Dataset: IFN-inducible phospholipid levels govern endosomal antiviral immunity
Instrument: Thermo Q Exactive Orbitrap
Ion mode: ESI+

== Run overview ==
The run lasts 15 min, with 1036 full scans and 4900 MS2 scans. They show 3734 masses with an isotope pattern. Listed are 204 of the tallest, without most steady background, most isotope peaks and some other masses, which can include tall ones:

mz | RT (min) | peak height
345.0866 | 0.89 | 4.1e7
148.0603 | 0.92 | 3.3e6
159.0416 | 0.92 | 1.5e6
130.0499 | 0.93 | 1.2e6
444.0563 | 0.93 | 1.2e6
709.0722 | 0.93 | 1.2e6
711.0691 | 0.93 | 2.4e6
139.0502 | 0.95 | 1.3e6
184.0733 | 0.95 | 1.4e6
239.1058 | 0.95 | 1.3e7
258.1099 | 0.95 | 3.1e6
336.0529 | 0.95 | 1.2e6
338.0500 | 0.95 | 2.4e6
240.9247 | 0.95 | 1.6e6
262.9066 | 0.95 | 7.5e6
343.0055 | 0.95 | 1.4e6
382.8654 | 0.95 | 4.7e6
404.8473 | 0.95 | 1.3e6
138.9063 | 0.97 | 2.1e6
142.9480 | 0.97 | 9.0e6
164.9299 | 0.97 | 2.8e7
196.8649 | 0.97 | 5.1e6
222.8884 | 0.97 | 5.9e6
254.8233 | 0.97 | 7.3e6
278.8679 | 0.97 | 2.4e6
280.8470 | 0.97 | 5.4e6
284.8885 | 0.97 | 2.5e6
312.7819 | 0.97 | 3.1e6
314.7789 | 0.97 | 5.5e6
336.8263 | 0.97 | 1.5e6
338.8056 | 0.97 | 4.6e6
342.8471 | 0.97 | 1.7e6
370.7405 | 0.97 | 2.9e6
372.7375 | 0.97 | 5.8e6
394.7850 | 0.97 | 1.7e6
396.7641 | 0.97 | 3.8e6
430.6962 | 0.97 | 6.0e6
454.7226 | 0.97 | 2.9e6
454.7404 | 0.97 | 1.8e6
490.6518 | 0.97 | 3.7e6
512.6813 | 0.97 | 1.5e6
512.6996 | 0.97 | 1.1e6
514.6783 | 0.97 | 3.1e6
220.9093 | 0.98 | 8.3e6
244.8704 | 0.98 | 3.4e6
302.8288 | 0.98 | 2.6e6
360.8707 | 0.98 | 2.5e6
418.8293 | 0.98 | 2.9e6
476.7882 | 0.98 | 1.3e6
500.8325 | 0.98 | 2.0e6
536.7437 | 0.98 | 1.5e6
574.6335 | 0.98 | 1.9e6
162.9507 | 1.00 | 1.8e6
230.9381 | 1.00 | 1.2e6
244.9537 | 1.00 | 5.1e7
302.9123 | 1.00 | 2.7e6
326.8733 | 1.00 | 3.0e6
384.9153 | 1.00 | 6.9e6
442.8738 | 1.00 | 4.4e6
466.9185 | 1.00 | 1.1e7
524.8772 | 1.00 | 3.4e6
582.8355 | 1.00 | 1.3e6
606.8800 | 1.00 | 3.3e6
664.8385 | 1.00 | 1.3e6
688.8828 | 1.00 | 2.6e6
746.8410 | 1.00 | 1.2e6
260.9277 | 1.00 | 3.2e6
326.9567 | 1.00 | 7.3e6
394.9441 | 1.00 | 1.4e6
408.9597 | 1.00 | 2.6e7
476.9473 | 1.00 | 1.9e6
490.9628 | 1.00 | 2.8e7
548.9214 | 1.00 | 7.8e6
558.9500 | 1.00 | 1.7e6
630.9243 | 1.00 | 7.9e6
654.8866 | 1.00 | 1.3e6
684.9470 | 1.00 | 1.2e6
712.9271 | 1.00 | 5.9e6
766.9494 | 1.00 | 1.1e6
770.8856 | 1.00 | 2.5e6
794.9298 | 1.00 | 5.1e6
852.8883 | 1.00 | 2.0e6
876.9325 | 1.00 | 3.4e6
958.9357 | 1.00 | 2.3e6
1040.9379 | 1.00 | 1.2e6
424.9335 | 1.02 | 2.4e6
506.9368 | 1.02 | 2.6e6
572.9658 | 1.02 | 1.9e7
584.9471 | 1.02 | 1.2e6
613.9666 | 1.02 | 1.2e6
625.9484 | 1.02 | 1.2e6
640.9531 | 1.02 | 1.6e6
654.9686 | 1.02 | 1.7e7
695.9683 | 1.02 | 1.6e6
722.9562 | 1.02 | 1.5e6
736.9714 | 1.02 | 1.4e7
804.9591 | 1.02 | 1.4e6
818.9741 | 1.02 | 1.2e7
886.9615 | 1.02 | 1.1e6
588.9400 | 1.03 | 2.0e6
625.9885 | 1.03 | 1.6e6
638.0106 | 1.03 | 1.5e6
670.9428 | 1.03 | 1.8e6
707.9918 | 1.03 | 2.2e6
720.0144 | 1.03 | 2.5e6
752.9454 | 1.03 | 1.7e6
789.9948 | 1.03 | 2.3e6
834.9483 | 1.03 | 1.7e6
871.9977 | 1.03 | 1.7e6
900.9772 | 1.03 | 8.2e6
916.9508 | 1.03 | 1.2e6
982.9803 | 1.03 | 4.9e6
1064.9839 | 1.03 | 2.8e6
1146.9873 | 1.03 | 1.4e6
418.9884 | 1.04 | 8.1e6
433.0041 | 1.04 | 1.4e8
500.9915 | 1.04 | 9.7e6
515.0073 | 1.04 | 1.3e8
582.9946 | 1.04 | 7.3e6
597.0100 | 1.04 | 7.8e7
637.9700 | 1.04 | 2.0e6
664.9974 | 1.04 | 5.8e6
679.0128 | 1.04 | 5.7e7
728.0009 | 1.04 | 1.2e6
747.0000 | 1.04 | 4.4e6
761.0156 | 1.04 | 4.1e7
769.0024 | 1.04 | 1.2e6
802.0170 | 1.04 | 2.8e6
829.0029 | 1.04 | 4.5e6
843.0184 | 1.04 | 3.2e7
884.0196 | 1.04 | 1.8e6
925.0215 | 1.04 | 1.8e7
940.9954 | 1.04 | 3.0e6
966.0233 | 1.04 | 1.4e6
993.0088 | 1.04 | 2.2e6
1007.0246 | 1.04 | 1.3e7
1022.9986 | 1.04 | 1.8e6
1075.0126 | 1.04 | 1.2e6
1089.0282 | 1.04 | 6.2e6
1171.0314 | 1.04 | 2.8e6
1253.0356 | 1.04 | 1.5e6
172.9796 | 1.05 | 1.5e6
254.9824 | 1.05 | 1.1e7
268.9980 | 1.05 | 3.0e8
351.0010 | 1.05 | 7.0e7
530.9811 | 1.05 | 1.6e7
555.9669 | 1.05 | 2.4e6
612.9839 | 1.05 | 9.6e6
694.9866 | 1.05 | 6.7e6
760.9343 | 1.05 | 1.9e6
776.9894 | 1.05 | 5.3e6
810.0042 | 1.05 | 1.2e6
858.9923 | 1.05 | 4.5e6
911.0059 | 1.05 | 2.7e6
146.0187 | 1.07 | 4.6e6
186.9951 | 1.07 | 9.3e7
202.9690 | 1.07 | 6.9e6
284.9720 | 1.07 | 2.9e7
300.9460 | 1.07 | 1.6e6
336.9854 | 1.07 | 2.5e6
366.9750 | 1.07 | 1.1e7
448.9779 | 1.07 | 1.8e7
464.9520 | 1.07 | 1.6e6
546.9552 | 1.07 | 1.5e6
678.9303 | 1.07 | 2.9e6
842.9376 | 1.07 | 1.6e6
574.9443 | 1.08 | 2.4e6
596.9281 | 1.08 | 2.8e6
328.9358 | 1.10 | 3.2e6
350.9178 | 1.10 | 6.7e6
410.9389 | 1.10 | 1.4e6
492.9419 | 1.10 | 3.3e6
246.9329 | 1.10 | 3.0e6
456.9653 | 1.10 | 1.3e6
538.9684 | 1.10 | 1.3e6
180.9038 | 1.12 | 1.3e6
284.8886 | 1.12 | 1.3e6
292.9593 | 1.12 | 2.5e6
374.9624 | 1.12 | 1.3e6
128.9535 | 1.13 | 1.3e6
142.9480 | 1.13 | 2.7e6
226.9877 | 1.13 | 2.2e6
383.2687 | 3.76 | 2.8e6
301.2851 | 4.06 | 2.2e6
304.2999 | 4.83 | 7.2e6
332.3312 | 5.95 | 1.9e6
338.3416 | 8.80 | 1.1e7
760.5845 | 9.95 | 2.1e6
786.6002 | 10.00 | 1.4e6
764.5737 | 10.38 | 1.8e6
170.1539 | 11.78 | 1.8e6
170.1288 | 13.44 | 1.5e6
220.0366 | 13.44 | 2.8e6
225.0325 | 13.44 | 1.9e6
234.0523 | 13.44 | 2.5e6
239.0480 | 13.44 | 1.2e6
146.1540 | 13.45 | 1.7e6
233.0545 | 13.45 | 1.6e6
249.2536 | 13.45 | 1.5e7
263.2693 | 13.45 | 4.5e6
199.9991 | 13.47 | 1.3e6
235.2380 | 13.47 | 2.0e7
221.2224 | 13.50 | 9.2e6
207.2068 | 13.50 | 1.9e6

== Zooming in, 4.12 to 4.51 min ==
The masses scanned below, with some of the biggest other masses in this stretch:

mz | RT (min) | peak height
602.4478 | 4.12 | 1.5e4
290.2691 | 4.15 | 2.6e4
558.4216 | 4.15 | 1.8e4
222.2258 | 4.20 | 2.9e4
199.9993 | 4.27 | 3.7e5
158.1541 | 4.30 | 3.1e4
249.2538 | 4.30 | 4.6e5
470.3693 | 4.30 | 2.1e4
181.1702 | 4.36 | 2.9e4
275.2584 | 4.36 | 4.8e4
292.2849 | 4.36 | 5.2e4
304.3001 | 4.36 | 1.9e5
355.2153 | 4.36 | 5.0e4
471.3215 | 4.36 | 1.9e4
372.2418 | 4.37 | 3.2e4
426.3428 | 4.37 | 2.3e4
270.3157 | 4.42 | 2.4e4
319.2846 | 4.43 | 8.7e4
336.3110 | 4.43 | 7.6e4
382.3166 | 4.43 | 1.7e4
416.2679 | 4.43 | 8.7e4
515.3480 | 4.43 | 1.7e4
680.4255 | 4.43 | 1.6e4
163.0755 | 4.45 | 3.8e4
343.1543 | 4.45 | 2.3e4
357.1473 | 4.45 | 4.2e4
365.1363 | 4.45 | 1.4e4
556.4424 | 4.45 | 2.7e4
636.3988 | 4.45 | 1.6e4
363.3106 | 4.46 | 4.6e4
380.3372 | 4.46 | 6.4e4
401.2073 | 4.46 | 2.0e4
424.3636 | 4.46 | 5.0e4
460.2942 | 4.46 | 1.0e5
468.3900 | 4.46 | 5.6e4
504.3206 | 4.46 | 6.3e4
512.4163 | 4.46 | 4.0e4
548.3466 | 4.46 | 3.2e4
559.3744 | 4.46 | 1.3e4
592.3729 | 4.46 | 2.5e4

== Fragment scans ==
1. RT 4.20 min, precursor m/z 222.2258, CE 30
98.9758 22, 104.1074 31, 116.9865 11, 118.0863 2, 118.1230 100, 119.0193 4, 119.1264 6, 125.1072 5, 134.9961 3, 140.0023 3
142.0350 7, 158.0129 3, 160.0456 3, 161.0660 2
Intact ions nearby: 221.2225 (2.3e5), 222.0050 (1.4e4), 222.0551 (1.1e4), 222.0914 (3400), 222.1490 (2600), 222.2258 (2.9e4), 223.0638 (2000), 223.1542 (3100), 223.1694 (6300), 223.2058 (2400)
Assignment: No annotation. The spectrum may be mixed.

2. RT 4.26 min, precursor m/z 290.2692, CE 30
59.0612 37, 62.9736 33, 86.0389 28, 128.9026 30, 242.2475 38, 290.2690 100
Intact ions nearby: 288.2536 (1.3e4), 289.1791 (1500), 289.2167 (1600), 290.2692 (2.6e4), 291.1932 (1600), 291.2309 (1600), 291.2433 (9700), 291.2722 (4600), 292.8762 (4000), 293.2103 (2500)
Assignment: Tentative composition C16H36NO3+. A better scan would help confirm this.

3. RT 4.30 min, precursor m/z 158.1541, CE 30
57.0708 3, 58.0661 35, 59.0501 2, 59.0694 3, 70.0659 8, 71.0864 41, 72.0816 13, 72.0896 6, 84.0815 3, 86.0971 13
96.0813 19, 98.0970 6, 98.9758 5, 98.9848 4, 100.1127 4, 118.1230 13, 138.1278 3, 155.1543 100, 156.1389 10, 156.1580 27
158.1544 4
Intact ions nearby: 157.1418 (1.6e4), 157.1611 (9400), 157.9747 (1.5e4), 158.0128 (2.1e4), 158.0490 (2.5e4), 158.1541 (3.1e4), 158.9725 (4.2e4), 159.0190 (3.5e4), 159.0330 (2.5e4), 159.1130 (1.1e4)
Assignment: Likely formula C9H19NO ([M+H]+, ion C9H20NO+). The spectrum may be mixed.

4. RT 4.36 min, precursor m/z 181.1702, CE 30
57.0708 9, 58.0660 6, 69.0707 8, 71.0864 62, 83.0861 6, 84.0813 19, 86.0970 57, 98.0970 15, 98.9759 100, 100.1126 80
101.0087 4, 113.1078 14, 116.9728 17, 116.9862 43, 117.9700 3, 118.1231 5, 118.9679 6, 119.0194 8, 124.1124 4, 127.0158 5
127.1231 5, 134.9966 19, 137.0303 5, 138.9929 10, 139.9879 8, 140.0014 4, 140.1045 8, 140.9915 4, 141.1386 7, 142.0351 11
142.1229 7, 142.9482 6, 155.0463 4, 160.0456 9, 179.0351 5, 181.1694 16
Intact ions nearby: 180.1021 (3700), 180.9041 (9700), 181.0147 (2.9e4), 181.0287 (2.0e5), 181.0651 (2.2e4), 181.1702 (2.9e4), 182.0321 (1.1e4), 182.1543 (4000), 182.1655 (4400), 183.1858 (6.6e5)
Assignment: Tentative composition C11H21N2+. The spectrum may be mixed.

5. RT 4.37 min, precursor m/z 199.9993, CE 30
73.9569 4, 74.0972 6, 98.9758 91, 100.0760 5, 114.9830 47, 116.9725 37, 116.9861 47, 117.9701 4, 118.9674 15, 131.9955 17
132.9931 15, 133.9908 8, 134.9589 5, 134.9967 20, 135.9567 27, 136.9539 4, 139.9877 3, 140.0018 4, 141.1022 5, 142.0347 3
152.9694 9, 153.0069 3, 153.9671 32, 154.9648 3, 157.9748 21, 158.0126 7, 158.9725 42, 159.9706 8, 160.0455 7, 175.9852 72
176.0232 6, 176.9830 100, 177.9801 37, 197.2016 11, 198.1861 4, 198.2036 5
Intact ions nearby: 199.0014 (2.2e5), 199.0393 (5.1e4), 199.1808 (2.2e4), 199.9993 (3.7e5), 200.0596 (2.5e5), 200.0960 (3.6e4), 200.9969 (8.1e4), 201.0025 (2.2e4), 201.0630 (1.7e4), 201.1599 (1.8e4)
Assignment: Reads as inorganic or metal-containing ion.

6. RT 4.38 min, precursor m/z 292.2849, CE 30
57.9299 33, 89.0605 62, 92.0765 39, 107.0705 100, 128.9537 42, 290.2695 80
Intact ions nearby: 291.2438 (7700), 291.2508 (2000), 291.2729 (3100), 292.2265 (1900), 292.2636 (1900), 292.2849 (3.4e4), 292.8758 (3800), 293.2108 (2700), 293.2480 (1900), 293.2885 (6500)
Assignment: Tentative composition C16H38NO3+. Another ion of the same compound would help confirm this.

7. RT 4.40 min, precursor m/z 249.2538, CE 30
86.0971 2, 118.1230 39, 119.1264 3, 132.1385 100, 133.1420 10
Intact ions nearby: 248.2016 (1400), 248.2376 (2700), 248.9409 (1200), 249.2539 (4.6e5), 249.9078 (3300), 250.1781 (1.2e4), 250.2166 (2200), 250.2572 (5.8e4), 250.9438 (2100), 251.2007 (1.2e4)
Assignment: Low-mass fragments fit 132.1385 C7H18NO+, 118.1230 C6H16NO+.

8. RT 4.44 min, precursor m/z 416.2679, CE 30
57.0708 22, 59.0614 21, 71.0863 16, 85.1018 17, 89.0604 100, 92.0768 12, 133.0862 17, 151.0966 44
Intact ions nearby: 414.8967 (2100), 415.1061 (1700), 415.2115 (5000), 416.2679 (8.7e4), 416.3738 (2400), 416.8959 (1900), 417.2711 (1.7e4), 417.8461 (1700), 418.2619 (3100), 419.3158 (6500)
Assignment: Tentatively 2-[2-(2-dodecoxyethoxy)ethoxy]ethyl hydrogen sulfate, CCCCCCCCCCCCOCCOCCOCCOS(=O)(=O)O or a related isomer (C18H38O7S, [M+NH4]+). Likely class: Organic sulfuric acids and derivatives.

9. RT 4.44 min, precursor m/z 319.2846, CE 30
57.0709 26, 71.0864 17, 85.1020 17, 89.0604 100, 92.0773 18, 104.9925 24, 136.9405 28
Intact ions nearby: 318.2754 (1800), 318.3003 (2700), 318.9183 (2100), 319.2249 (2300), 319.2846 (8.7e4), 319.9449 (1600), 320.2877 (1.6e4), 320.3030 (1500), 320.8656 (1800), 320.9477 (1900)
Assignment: Tentatively Triethylene Glycol Monododecyl Ether, CCCCCCCCCCCCOCCOCCOCCO or a related isomer (C18H38O4, [M+H]+).
Candidates for C18H38O4 [M+H]+, with the chance of each:
  0.24 Triethylene Glycol Monododecyl Ether, CCCCCCCCCCCCOCCOCCOCCO
  0.76 not listed

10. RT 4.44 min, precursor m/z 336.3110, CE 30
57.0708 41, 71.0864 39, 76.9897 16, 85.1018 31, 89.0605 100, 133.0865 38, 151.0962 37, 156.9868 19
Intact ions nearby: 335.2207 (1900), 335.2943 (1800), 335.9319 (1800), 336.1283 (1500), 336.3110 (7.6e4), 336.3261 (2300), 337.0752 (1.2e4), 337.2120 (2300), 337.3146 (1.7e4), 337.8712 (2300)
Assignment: Appears at about the same time as scan 9, and together they fit one molecule, C18H38O4, as [M+H]+ there and [M+NH4]+ here. Likely Triethylene Glycol Monododecyl Ether, CCCCCCCCCCCCOCCOCCOCCO or a close isomer (C18H38O4, [M+NH4]+). Likely class: Organooxygen compounds.

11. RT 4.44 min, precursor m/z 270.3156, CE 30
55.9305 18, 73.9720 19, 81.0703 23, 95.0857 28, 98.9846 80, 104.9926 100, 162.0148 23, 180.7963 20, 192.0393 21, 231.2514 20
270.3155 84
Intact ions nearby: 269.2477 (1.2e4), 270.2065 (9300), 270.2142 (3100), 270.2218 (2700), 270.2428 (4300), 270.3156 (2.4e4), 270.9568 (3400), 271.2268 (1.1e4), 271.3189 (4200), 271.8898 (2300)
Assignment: Tentative composition C18H40N+. Some main peaks are unassigned, so the spectrum may be mixed. The spectrum may be mixed.

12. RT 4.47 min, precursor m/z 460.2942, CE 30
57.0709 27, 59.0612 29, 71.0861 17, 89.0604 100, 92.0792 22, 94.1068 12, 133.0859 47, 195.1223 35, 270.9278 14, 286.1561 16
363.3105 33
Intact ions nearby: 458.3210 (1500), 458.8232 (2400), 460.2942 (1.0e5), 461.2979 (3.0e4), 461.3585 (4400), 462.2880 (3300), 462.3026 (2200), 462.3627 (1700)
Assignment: Tentatively CCCCCCCCCCCCOCCOCCOCCOCCOS(=O)(=O)O or a related isomer (C20H42O8S, [M+NH4]+). Likely class: Organic sulfuric acids and derivatives.

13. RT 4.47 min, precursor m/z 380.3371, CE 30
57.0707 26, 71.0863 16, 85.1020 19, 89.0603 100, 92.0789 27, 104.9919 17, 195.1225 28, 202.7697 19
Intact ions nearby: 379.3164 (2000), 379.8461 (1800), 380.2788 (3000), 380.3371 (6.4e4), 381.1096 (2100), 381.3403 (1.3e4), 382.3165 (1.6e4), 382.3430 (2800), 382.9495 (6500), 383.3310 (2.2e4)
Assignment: Tentatively 3,6,9,12-Tetraoxatetracosan-1-ol, CCCCCCCCCCCCOCCOCCOCCOCCO or a related isomer (C20H42O5, [M+NH4]+). Likely class: Organooxygen compounds.

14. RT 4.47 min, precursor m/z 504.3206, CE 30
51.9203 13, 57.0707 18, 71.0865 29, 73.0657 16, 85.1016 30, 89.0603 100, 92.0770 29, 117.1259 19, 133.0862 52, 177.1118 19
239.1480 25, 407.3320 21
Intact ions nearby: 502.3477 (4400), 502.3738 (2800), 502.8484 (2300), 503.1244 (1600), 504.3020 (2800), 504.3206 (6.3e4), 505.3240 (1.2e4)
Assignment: Tentatively C12-alkyl-5-ethoxy-sulfate, CCCCCCCCCCCCOCCOCCOCCOCCOCCOS(=O)(=O)O or a related isomer (C22H46O9S, [M+NH4]+). Likely class: Organic sulfuric acids and derivatives.

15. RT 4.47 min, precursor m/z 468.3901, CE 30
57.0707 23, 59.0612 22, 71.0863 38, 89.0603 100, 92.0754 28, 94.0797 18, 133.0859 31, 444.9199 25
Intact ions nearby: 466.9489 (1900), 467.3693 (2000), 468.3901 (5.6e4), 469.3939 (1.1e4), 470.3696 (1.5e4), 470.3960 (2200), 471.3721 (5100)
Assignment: Tentatively Hexaethylene glycol monododecyl ether, CCCCCCCCCCCCOCCOCCOCCOCCOCCOCCO or a related isomer (C24H50O7, [M+NH4]+). Likely class: Organooxygen compounds.

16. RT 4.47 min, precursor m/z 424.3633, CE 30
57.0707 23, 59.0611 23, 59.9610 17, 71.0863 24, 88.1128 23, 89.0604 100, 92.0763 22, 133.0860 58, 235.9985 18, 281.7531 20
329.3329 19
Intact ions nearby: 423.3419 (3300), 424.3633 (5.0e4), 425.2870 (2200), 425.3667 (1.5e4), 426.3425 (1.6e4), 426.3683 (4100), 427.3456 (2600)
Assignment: Tentative composition C22H50NO6+.

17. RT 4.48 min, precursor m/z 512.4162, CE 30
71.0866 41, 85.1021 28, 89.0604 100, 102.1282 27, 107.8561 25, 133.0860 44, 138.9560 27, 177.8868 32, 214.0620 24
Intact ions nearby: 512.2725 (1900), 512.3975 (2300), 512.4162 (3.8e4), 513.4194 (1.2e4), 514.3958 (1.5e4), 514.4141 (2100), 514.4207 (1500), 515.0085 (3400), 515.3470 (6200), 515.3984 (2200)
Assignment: Tentative composition C26H58NO8+.

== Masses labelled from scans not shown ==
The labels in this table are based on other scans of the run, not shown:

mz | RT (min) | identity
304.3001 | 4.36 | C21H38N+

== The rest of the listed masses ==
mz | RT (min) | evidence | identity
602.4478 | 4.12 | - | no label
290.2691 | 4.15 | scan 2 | tentatively C16H36NO3+
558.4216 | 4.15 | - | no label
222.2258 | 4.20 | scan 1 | no label
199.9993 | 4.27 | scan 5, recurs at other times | probably an inorganic or metal-containing ion (perhaps background, or a peak's tail)
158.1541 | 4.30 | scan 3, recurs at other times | probably C9H19NO [M+H]+ (the spectrum may be mixed) (perhaps background, or a peak's tail)
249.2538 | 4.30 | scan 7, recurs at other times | no label (perhaps background, or a peak's tail)
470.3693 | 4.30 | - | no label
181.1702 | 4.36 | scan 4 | tentatively C11H21N2+ (the spectrum may be mixed)
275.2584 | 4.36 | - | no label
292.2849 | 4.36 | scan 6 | tentatively C16H38NO3+
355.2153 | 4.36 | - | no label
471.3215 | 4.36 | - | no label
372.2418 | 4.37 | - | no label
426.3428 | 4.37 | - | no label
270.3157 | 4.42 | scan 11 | tentatively C18H40N+ (the spectrum may be mixed)
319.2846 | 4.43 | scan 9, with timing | probably [M+H]+ of the molecule that gives 336.3110 (likely Triethylene Glycol Monododecyl Ether or an isomer), usually a lab contaminant
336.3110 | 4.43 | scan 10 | likely Triethylene Glycol Monododecyl Ether or an isomer, C18H38O4 [M+NH4]+, usually a lab contaminant
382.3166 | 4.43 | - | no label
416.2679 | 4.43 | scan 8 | tentatively 2-[2-(2-dodecoxyethoxy)ethoxy]ethyl hydrogen sulfate or an isomer, C18H38O7S [M+NH4]+, usually a lab contaminant
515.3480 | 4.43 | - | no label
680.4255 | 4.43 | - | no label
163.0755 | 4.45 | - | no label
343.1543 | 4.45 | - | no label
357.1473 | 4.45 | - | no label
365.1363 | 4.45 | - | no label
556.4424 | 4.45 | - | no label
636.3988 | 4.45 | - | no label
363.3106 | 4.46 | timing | probably [M+H]+ of the molecule that gives 380.3372 (tentatively 3,6,9,12-Tetraoxatetracosan-1-ol or an isomer), usually a lab contaminant
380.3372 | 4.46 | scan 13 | tentatively 3,6,9,12-Tetraoxatetracosan-1-ol or an isomer, C20H42O5 [M+NH4]+, usually a lab contaminant
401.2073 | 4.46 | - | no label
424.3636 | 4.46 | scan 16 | tentatively C22H50NO6+
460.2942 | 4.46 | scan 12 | tentatively CCCCCCCCCCCCOCCOCCOCCOCCOS(=O)(=O)O or an isomer, C20H42O8S [M+NH4]+, usually a lab contaminant
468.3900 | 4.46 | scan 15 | tentatively Hexaethylene glycol monododecyl ether or an isomer, C24H50O7 [M+NH4]+, usually a lab contaminant
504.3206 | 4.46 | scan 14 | tentatively C12-alkyl-5-ethoxy-sulfate or an isomer, C22H46O9S [M+NH4]+, usually a lab contaminant
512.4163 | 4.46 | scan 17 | tentatively C26H58NO8+
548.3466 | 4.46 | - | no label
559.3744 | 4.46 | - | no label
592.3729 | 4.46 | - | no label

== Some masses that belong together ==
- At 4.43 min, 2 masses probably come from one molecule, likely Triethylene Glycol Monododecyl Ether or an isomer (C18H38O4), usually a lab contaminant: 336.3110 [M+NH4]+ and 319.2846 [M+H]+.
- At 4.46 min, 2 masses probably come from one molecule, tentatively 3,6,9,12-Tetraoxatetracosan-1-ol or an isomer (C20H42O5), usually a lab contaminant: 380.3372 [M+NH4]+ and 363.3106 [M+H]+.